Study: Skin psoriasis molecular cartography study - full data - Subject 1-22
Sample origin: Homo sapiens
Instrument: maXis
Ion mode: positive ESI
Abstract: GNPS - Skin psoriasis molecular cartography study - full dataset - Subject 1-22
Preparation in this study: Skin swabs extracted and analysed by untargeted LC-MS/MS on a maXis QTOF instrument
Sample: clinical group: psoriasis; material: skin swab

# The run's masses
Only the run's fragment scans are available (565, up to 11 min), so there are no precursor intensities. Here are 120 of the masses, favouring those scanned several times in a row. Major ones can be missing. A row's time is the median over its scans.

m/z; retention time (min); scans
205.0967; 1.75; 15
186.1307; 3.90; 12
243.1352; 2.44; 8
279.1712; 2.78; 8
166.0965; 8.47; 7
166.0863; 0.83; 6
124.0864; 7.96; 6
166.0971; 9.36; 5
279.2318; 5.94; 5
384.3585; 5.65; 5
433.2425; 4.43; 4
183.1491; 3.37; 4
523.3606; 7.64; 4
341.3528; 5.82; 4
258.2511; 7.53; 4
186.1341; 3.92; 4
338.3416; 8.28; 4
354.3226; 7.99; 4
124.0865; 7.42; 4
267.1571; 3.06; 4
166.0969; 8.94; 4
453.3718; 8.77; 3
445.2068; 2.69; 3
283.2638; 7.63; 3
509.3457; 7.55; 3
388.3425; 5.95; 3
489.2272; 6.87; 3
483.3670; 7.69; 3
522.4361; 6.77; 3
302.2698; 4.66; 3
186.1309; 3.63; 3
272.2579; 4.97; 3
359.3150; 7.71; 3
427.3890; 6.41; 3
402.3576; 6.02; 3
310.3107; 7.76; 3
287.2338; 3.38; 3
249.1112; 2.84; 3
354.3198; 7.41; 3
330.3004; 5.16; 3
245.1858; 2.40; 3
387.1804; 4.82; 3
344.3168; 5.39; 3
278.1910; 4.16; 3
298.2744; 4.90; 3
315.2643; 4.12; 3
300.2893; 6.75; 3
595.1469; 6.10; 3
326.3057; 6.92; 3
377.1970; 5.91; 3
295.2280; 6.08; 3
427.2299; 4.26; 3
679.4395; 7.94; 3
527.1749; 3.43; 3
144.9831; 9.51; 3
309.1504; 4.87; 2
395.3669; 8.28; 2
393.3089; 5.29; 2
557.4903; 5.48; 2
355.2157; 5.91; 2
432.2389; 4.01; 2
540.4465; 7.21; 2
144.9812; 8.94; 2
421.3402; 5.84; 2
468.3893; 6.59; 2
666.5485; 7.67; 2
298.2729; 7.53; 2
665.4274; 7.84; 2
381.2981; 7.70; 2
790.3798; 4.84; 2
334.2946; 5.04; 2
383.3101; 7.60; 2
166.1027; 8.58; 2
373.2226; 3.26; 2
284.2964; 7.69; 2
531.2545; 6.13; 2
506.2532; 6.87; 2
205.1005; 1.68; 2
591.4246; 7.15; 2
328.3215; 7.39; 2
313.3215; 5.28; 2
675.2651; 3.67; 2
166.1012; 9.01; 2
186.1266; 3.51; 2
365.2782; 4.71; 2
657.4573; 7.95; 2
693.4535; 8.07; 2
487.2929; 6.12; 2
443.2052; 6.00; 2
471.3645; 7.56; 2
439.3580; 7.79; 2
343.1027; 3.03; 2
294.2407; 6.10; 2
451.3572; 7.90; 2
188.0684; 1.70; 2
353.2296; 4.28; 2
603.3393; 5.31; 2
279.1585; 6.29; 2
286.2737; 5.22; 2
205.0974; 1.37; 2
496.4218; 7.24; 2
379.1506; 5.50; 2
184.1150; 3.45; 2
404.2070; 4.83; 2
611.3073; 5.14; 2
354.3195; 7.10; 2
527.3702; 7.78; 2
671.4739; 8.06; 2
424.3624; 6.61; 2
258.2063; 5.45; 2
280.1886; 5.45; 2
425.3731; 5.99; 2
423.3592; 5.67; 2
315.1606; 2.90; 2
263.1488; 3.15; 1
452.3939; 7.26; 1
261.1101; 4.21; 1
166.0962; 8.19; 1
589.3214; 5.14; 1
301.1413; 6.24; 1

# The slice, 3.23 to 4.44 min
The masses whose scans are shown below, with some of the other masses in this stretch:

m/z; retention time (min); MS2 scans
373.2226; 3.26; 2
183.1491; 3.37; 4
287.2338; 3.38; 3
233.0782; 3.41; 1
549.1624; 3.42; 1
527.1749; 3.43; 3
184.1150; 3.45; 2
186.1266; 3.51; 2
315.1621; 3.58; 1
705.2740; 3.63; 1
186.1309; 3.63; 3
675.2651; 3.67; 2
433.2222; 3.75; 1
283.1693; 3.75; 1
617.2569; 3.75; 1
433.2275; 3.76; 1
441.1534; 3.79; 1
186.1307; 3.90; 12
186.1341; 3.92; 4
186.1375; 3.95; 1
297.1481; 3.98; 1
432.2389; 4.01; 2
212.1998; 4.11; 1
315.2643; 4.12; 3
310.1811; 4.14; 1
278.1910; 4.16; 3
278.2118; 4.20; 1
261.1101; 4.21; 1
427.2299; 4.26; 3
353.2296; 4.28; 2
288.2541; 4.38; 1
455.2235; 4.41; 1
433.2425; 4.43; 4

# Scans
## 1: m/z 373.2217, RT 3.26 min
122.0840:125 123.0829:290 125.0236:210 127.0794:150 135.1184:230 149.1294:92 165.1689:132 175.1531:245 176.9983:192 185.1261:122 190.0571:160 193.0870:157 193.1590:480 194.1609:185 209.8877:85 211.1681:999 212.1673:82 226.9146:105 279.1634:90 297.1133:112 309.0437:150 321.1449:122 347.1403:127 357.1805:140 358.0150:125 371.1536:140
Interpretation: Likely formula C19H32O7 ([M+H]+, ion C19H33O7+). Some main peaks are unassigned, so the spectrum may be mixed.

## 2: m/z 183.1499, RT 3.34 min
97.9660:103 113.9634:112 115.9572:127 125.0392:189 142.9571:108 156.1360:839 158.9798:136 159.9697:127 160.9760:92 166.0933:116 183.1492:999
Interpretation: The ion is C10H19N2O+. A better scan would help confirm this. Some main peaks are unassigned, so the spectrum may be mixed.

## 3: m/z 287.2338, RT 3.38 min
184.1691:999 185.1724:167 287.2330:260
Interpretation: [M+H]+ of C15H30N2O3, probably carboxymethyl-dimethyl-[3-(octanoylamino)propyl]azanium, CCCCCCCC(=O)NCCC[N+](C)(C)CC(=O)[O-]. Estimated probability 0.81.
Assigned peaks:
- 287.2330 precursor
- 184.1691 C11H22NO+ (piece *CCCNC(=O)CCCCCCC)
Ranked candidates for C15H30N2O3 [M+H]+:
- carboxymethyl-dimethyl-[3-(octanoylamino)propyl]azanium, CCCCCCCC(=O)NCCC[N+](C)(C)CC(=O)[O-]: 0.81
- other: 0.19

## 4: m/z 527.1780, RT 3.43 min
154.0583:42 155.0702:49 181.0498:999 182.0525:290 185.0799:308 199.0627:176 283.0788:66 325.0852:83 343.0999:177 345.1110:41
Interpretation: [M+H]+ of C24H30O13; a weak lead is COc1cc(C(=O)OCC2OC(Oc3cc(OC)c(OC)c(OC)c3)C(O)C(O)C2O)cc(OC)c1O or something close to it. Estimated probability 0.53. Class: Tannins.
Assigned peaks:
- 345.1110 C22H17O4+
- 343.0999 C15H19O9+ loss of C9H12O4
- 283.0788 C13H15O7+
- 185.0799 C9H13O4+
- 181.0498 C9H9O4+
- 155.0702 C8H11O3+
Ranked candidates for C24H30O13 [M+H]+:
- COc1cc(C(=O)OCC2OC(Oc3cc(OC)c(OC)c(OC)c3)C(O)C(O)C2O)cc(OC)c1O: 0.12
- COc1cc(OC)c(OC2OC(COC(=O)c3cc(OC)c(O)c(OC)c3)C(O)C(O)C2O)c(OC)c1 (in silico): 0.04
- other: 0.84

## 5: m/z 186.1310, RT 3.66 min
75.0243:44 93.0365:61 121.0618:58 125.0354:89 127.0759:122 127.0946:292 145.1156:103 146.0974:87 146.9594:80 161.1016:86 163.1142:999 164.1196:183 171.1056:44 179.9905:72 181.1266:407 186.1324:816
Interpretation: No formula scored well. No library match.

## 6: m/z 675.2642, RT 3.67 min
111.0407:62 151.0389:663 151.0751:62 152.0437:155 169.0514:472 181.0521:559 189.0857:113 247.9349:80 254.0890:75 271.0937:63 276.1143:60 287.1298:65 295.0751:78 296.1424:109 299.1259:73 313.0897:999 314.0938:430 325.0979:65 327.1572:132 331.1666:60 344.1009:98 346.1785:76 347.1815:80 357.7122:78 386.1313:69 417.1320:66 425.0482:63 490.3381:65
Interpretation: Tentative composition C34H43O14+. Estimated probability 0.88. Class: Lignan glycosides.
Assigned peaks:
- 347.1815 C27H23+
- 331.1666 C23H23O2+
- 327.1572 C20H23O4+
- 313.0897 C14H17O8+
- 299.1259 C18H19O4+
- 296.1424 C19H20O3+•
- 295.0751 C21H11O2+
- 287.1298 C17H19O4+
- 151.0751 C9H11O2+
- 151.0389 C8H7O3+
Ranked candidates for C34H42O14 [M+H]+:
- COc1cc(CC(CO)C(CO)Cc2ccc(OC3OC(COC(=O)c4ccc(O)c(OC)c4)C(O)C(O)C3O)c(OC)c2)ccc1O: 0.19
- other: 0.81

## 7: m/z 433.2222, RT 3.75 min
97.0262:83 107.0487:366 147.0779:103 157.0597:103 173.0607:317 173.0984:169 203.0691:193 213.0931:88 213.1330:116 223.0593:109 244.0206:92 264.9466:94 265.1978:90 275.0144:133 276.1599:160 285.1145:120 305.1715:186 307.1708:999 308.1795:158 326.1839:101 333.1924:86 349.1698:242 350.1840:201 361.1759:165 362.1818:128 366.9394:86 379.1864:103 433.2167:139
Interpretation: Tentative composition C24H33O7+. A better scan would help confirm this.

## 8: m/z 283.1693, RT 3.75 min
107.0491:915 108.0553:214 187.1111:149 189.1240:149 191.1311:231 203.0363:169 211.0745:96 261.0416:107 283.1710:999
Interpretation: Tentative composition C19H23O2+. A better scan would help confirm this. Estimated probability 0.83.
Assigned peaks:
- 283.1710 precursor
- 211.0745 C14H11O2+ loss of C5H12
- 187.1111 C13H15O+ loss of C6H8O
- 107.0491 C7H7O+ loss of C12H16O
Ranked candidates for C19H22O2 [M+H]+:
- 4-[1-(4-hydroxyphenyl)-3-methylcyclohexyl]phenol, CC1CCCC(c2ccc(O)cc2)(c2ccc(O)cc2)C1: 0.10
- other: 0.90

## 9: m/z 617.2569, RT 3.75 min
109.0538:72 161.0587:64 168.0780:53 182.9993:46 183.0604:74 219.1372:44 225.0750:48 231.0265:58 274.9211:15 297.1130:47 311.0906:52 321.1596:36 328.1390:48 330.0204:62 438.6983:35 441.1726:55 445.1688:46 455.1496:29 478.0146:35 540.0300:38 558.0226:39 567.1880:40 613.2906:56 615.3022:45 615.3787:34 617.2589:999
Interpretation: Tentative composition C30H42NaO12+. A better scan would help confirm this. Estimated probability 0.75.
Assigned peaks:
- 617.2589 precursor
- 455.1496 C19H28NaO11+ loss of C11H14O
- 297.1130 C18H17O4+
- 231.0265 C10H8NaO5+
- 225.0750 C11H13O5+
- 219.1372 C14H19O2+
- 168.0780 C9H12O3+•
- 161.0587 C10H9O2+

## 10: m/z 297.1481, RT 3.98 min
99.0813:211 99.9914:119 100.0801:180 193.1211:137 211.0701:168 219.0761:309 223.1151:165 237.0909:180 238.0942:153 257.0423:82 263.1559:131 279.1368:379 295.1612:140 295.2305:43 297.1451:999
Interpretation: Precursor loses H2O to 279.1368. Fragments with one fitting formula: 99.0813 C6H11O+. No formula scored well. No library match.

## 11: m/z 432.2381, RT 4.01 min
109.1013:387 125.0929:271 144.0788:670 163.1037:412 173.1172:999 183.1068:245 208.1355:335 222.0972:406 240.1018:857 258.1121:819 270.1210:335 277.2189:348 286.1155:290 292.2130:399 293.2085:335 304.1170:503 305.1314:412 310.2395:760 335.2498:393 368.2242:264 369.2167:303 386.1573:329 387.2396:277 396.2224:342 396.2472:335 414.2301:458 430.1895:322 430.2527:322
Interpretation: Precursor loses CH2O2 + H2O to 368.2242. Fragments with one fitting formula: 109.1013 C8H13+. No formula scored well. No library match.

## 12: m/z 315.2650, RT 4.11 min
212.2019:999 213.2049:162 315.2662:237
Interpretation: Tentative composition C17H35N2O3+. A better scan would help confirm this. Estimated probability 0.82.
Assigned peaks:
- 315.2662 precursor
- 212.2019 C13H26NO+ loss of C4H9NO2

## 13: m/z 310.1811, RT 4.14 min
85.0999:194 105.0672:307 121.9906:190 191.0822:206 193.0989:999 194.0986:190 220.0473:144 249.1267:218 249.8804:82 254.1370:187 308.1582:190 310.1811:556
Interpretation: Tentative composition C20H24NO2+. A better scan would help confirm this. Some main peaks are unassigned, so the spectrum may be mixed.

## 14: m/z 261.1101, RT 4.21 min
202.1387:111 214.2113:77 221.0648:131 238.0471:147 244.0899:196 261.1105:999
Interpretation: Tentative composition C15H17O4+. A better scan would help confirm this.

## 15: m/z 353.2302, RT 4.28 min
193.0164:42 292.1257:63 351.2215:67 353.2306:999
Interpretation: Tentative composition C20H33O5+. A better scan would help confirm this.

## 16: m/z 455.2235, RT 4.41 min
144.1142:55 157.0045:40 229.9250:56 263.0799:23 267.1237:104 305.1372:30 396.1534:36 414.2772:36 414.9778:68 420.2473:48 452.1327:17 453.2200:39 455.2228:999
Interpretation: The ion is C21H36NaO9+. Another ion of the same compound would help confirm this.

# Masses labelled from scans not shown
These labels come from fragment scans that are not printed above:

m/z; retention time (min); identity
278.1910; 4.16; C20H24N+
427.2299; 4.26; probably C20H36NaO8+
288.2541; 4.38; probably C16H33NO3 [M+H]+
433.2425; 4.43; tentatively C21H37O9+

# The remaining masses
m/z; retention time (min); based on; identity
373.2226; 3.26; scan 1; probably C19H32O7 [M+H]+ (the spectrum may be mixed)
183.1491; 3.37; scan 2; probably C10H19N2O+ (the spectrum may be mixed)
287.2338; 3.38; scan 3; likely carboxymethyl-dimethyl-[3-(octanoylamino)propyl]azanium, C15H30N2O3 [M+H]+, usually a lab contaminant
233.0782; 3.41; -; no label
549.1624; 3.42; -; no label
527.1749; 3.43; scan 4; tentatively COc1cc(C(=O)OCC2OC(Oc3cc(OC)c(OC)c(OC)c3)C(O)C(O)C2O)cc(OC)c1O or an isomer, C24H30O13 [M+H]+
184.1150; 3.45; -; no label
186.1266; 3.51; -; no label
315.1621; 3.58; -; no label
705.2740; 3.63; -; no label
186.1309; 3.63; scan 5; no label
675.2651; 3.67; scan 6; tentatively C34H43O14+
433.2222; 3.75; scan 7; tentatively C24H33O7+
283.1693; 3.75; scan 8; tentatively C19H23O2+
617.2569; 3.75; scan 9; tentatively C30H42NaO12+
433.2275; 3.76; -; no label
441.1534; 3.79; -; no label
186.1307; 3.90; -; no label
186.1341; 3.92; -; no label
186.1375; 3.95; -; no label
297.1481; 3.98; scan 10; no label
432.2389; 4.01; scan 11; no label
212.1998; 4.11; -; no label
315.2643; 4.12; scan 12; tentatively C17H35N2O3+
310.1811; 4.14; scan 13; tentatively C20H24NO2+ (the spectrum may be mixed)
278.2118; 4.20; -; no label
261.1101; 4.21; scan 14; tentatively C15H17O4+
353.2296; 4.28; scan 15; tentatively C20H33O5+
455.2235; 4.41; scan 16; probably C21H36NaO9+